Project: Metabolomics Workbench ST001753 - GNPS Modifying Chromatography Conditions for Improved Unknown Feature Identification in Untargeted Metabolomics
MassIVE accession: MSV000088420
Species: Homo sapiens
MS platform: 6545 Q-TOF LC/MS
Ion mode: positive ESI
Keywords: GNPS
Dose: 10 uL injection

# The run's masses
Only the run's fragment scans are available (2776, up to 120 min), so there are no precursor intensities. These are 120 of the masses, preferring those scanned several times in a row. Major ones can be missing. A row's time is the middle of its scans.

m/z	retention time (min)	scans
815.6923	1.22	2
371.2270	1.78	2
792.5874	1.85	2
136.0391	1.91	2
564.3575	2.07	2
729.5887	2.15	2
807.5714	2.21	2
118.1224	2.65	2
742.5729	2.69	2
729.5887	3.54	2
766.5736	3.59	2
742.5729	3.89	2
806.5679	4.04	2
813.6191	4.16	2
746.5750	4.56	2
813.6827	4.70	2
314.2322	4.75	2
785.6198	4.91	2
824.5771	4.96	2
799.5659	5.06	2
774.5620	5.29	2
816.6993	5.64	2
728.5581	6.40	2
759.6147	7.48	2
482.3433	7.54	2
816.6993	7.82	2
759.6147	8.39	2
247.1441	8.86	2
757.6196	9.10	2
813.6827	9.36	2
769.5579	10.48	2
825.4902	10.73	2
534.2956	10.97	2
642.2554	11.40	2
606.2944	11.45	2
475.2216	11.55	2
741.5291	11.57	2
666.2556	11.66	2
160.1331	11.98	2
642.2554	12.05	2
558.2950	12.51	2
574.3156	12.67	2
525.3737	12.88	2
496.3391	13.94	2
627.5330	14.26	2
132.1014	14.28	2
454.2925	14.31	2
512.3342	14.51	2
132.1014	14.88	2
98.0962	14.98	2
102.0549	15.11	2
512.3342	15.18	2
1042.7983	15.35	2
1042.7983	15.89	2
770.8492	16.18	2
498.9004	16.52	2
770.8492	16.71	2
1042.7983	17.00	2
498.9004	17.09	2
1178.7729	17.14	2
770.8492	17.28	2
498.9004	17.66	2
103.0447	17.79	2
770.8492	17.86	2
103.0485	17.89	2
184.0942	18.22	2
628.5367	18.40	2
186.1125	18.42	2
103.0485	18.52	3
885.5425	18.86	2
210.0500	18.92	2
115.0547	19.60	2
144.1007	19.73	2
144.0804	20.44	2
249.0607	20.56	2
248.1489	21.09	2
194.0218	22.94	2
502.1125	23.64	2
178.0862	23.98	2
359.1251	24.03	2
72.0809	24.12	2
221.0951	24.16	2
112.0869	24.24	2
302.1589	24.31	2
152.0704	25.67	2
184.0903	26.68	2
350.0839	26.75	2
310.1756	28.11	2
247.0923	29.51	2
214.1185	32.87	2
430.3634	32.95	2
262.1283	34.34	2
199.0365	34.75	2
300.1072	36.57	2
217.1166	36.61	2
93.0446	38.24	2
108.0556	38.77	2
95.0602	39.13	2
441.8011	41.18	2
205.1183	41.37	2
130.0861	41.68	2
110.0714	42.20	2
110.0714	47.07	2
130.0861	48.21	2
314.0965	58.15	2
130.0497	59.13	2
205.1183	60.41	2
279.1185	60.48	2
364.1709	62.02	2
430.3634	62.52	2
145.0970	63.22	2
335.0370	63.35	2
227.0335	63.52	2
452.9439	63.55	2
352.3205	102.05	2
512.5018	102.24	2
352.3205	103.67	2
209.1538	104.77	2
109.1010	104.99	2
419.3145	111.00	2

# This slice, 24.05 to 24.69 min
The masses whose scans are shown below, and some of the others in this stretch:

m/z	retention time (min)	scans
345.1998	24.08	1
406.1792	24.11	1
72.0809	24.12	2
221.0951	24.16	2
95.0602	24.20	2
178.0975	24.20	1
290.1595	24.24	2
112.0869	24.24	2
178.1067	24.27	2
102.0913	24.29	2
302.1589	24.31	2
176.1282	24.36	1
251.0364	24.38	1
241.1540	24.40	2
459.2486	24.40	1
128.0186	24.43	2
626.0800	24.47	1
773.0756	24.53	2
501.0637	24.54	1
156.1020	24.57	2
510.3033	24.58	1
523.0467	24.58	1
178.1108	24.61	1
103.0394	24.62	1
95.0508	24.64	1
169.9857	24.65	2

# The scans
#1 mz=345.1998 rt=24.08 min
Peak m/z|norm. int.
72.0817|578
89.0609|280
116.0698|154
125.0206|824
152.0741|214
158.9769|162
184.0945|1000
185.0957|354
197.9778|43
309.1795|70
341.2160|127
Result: Tentative composition C14H30N2NaO6+. Another ion of the same compound would help confirm this. (p = 0.64).
Peaks:
  116.0698 C5H10NO2+
  125.0206 C4H6NaO3+
  184.0945 C7H15NNaO3+

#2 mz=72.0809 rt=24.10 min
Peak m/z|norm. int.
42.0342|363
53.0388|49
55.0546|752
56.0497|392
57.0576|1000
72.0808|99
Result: Ion C4H10N+, likely [M+H]+ of C4H9N; structure open. (p = 0.97).
Peaks:
  42.0342 C2H4N+ (C2H6 lost)
  55.0546 C4H7+ (NH3 lost)
  56.0497 C3H6N+ (CH4 lost)
  72.0808 C4H10N+ precursor

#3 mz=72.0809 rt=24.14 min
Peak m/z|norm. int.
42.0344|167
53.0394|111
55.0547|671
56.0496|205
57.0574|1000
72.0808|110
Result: Ion C4H10N+, likely [M+H]+ of C4H9N; structure open. (p = 0.97).
Peaks:
  42.0344 C2H4N+ (C2H6 lost)
  55.0547 C4H7+ (NH3 lost)
  56.0496 C3H6N+ (CH4 lost)
  72.0808 C4H10N+ precursor

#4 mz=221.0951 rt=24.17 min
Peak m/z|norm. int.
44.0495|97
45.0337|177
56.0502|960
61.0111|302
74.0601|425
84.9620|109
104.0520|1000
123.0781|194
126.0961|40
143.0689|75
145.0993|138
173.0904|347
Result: Ion C8H17N2O3S+, likely [M+H]+ of C8H16N2O3S; structure open. (p = 0.96). Likely class: Carboxylic acids and derivatives.
Peaks:
  44.0495 C2H6N+
  45.0337 C2H5O+
  56.0502 C3H6N+
  61.0111 C2H5S+
  74.0601 C3H8NO+
  104.0520 C4H10NS+
Chance of each structure for C8H16N2O3S [M+H]+:
  H-Met-Ala-OH, CSCCC(N)C(=O)NC(C)C(=O)O, p=0.43
  Alanyl-methionine, CSCCC(NC(=O)C(C)N)C(=O)O, p=0.21
  none of these, p=0.36

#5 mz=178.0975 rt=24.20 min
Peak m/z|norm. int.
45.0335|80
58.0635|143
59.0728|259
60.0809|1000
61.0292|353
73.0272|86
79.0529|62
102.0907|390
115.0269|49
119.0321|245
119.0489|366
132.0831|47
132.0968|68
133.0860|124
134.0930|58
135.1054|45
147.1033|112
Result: Fragments with one fitting formula: 60.0809 C3H10N+, 45.0335 C2H5O+. Tentative formulas, best first: C9H12N3O+ 0.21.

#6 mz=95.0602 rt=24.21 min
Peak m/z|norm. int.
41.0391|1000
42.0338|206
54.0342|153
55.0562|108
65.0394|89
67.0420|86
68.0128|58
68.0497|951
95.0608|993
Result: The ion is C5H7N2+. (p = 1.00).
Peaks:
  41.0391 C3H5+ (C2H2N2 lost)
  42.0338 C2H4N+ (C3H3N lost)
  54.0342 C3H4N+ (C2H3N lost)
  68.0497 C4H6N+ (HCN lost)
  95.0608 C5H7N2+ precursor

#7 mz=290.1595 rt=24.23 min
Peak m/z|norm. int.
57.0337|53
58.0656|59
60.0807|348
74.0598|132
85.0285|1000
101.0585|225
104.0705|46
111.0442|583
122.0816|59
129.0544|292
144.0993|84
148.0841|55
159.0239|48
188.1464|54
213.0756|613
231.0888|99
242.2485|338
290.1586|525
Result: Fragments are those of a acylcarnitine. Mass fits CAR 6:1;O2, C13H23NO6, as [M+H]+. The places of the oxygens and of any double bond are not determined.
Peaks:
  57.0337 C3H5O+
  58.0656 C3H8N+
  60.0807 C3H10N+
  74.0598 C3H8NO+
  85.0285 C4H5O2+
  104.0705 C4H10NO2+
  111.0442 C6H7O2+
  122.0816 C4H12NO3+
  129.0544 C6H9O3+
  213.0756 C10H13O5+
  290.1586 C13H24NO6+ precursor

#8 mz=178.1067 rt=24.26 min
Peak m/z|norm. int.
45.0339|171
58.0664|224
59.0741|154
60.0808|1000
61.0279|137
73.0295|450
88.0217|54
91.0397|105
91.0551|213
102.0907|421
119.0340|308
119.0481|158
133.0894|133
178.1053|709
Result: Mass differences fit C3H9N to 119.0340. Fragments with one fitting formula: 119.0340 C4H7O4+, 61.0279 C2H5O2+, 60.0808 C3H10N+, 45.0339 C2H5O+.

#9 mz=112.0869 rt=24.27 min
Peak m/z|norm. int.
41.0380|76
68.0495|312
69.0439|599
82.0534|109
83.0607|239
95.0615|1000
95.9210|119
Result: The ion is C5H10N3+. (p = 1.00). Likely class: Organonitrogen compounds.
Peaks:
  41.0380 C3H5+ (C2H5N3 lost)
  68.0495 C4H6N+ (CH4N2 lost)
  69.0439 C3H5N2+ (C2H5N lost)
  83.0607 C4H7N2+ (CH3N lost)

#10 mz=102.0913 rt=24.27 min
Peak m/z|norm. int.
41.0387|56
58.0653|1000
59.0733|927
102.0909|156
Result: The ion is C5H12NO+. (p = 0.97). Likely class: Organonitrogen compounds.
Peaks:
  41.0387 C3H5+ (C2H7NO lost)
  58.0653 C3H8N+ (C2H4O lost)
  102.0909 C5H12NO+ precursor

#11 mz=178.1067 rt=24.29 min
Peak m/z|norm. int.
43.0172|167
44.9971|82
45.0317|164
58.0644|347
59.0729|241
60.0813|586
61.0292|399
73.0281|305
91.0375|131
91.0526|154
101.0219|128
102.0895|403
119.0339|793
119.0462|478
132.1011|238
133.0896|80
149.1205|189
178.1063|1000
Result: Tentative composition C7H16NO4+. Another ion of the same compound would help confirm this. (p = 0.56).
Peaks:
  43.0172 C2H3O+
  44.9971 CHO2+
  58.0644 C3H8N+
  60.0813 C3H10N+
  61.0292 C2H5O2+
  73.0281 C3H5O2+
  119.0339 C4H7O4+ (C3H9N lost)
  132.1011 C6H14NO2+ (CH2O2 lost)
  178.1063 C7H16NO4+ precursor

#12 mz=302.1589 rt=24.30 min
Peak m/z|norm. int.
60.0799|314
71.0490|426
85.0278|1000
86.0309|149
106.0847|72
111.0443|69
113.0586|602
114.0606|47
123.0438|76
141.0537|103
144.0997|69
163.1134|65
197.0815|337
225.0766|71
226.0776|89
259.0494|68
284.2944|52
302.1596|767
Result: Lipid: CAR 7:2;O2 (C14H23NO6, [M+H]+). The places of the oxygens and of any double bond are not determined.
Peaks:
  60.0799 C3H10N+
  71.0490 C4H7O+
  85.0278 C4H5O2+
  111.0443 C6H7O2+
  113.0586 C6H9O2+
  123.0438 C7H7O2+
  141.0537 C7H9O3+
  197.0815 C10H13O4+
  302.1596 C14H24NO6+ precursor

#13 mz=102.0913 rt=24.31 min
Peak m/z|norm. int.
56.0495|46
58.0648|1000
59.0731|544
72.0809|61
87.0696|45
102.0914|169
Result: The ion is C5H12NO+. (p = 0.97). Likely class: Organonitrogen compounds.
Peaks:
  56.0495 C3H6N+ (C2H6O lost)
  58.0648 C3H8N+ (C2H4O lost)
  72.0809 C4H10N+ (CH2O lost)
  102.0914 C5H12NO+ precursor

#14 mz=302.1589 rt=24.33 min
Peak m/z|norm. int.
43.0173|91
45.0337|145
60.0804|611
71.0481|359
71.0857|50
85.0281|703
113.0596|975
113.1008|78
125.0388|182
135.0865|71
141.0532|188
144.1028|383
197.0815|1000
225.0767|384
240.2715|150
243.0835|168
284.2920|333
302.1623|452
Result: [M+H]+ of CAR 7:2;O2, C14H23NO6 (rule-based lipid annotation).
Peaks:
  43.0173 C2H3O+
  45.0337 C2H5O+
  60.0804 C3H10N+
  71.0481 C4H7O+
  71.0857 C5H11+
  85.0281 C4H5O2+
  113.0596 C6H9O2+
  197.0815 C10H13O4+
  302.1623 C14H24NO6+ precursor

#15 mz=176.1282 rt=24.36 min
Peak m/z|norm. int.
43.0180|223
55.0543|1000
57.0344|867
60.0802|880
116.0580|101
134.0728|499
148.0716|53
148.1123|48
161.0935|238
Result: Fragments with one fitting formula: 60.0802 C3H10N+, 55.0543 C4H7+, 43.0180 C2H3O+.

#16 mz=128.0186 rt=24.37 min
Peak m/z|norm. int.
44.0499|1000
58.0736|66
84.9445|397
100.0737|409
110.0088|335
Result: Mass differences fit H2O to 110.0088.

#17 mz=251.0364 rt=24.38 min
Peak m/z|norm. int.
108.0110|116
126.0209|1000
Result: [2M+H]+ of C2H7NO3S; best candidate, uncertain: Taurine, NCCS(=O)(=O)O. Another ion of the same compound would help confirm this. (p = 0.52).
Peaks:
  108.0110 C2H6NO2S+
  126.0209 C2H8NO3S+

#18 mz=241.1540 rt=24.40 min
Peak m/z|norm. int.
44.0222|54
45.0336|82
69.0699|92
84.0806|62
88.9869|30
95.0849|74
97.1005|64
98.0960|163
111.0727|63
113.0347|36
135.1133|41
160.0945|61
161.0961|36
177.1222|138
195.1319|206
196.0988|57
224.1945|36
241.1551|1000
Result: Tentative composition C12H21N2O3+. This spectrum alone may not be enough to confirm it. (p = 0.56).
Peaks:
  45.0336 C2H5O+
  69.0699 C5H9+
  84.0806 C5H10N+
  95.0849 C7H11+
  97.1005 C7H13+
  98.0960 C6H12N+
  113.0347 C4H5N2O2+
  135.1133 C5H15N2O2+
  161.0961 C11H13O+
  177.1222 C7H17N2O3+ (C5H4 lost)
  241.1551 C12H21N2O3+ precursor

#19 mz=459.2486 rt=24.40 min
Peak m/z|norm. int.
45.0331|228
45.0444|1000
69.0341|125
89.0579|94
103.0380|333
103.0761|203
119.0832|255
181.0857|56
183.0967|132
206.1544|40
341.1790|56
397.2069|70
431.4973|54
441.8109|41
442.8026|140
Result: Fragments with one fitting formula: 69.0341 C4H5O+, 45.0331 C2H5O+.

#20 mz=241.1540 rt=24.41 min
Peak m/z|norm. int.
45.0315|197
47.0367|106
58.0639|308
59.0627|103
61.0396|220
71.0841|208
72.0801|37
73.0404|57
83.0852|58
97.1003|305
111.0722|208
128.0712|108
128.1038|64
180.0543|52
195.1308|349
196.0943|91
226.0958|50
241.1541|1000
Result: Tentative composition C12H21N2O3+. This spectrum alone may not be enough to confirm it.

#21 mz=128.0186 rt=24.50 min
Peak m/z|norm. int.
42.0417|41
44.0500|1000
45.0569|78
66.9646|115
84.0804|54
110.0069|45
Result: Unknown.

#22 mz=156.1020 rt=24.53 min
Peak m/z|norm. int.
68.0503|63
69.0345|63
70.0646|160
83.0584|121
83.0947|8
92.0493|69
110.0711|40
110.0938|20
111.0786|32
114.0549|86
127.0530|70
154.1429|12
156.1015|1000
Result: Ion C8H14NO2+, likely [M+H]+ of C8H13NO2; structure open. (p = 0.71).
Peaks:
  68.0503 C4H6N+ (C4H8O2 lost)
  70.0646 C4H8N+ (C4H6O2 lost)
  92.0493 C6H6N+
  114.0549 C5H8NO2+ (C3H6 lost)
  156.1015 C8H14NO2+ precursor
Chance of each structure for C8H13NO2 [M+H]+:
  4-amino-5-methyl-5-propan-2-ylfuran-2-one, CC(C)C1(C)OC(=O)C=C1N, p=0.10
  2-(aziridin-1-yl)ethyl 2-methylprop-2-enoate, C=C(C)C(=O)OCCN1CC1, p=0.04
  none of these, p=0.86

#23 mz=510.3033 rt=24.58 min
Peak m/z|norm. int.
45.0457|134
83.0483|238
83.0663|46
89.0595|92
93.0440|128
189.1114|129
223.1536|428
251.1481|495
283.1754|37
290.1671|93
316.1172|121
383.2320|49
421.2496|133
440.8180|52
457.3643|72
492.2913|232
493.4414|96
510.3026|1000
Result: Fragments with one fitting formula: 93.0440 C5H5N2+, 89.0595 C4H9O2+. Often a marker: 89.0595 (polyethylene glycol unit); isomers are possible.

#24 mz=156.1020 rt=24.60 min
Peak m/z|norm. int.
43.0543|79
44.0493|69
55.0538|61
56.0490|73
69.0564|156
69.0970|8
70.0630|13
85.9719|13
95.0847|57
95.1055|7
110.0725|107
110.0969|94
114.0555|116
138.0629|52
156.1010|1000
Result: The ion is C8H14NO2+. (p = 0.95).
Peaks:
  43.0543 C3H7+
  44.0493 C2H6N+
  55.0538 C4H7+
  56.0490 C3H6N+
  95.0847 C7H11+ (CH3NO2 lost)
  110.0969 C7H12N+ (CH2O2 lost)
  114.0555 C5H8NO2+ (C3H6 lost)
  156.1010 C8H14NO2+ precursor
Chance of each structure for C8H13NO2 [M+H]+:
  3-methyl-2-(prop-2-ynylamino)butanoic acid, C#CCNC(C(=O)O)C(C)C, p=0.09
  1-prop-2-enylpyrrolidine-2-carboxylic acid, C=CCN1CCCC1C(=O)O, p=0.07
  none of these, p=0.84

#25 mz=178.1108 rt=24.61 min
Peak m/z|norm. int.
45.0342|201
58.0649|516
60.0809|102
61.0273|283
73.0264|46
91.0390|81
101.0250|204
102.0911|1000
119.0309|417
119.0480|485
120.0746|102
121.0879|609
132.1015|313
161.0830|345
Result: Fragments with one fitting formula: 60.0809 C3H10N+, 58.0649 C3H8N+.

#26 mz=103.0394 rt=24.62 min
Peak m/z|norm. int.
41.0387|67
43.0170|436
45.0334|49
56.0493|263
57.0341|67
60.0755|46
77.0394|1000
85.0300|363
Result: Mass differences fit H2O to 85.0300. Fragments with one fitting formula: 41.0387 C3H5+.

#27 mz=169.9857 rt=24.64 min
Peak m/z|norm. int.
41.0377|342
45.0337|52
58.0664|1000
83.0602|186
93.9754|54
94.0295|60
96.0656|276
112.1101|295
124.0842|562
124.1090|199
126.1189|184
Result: Unknown.

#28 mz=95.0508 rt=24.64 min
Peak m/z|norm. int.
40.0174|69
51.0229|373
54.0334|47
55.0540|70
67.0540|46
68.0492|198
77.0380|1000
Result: Fragments with one fitting formula: 55.0540 C4H7+, 51.0229 C4H3+.

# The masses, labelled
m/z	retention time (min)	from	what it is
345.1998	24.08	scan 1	tentatively C14H30N2NaO6+
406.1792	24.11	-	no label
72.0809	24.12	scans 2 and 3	probably C4H9N [M+H]+
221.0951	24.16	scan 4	probably C8H16N2O3S [M+H]+
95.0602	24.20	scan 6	C5H7N2+
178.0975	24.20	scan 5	no label
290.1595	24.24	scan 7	CAR 6:1;O2, C13H23NO6 [M+H]+
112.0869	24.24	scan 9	C5H10N3+
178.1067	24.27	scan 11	tentatively C7H16NO4+
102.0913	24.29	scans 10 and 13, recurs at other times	C5H12NO+ (perhaps background, or a peak's tail)
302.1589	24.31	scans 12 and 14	CAR 7:2;O2, C14H23NO6 [M+H]+
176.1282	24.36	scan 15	no label
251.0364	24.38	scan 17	tentatively Taurine, C2H7NO3S [2M+H]+
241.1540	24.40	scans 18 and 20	tentatively C12H21N2O3+
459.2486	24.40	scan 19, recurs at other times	no label (perhaps background, or a peak's tail)
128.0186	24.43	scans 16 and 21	no label
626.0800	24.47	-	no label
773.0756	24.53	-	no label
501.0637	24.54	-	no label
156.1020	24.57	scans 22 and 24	probably C8H13NO2 [M+H]+
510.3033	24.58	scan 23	no label
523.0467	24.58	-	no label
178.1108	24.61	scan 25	no label
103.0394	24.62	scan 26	no label
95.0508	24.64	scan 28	no label
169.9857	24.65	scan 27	no label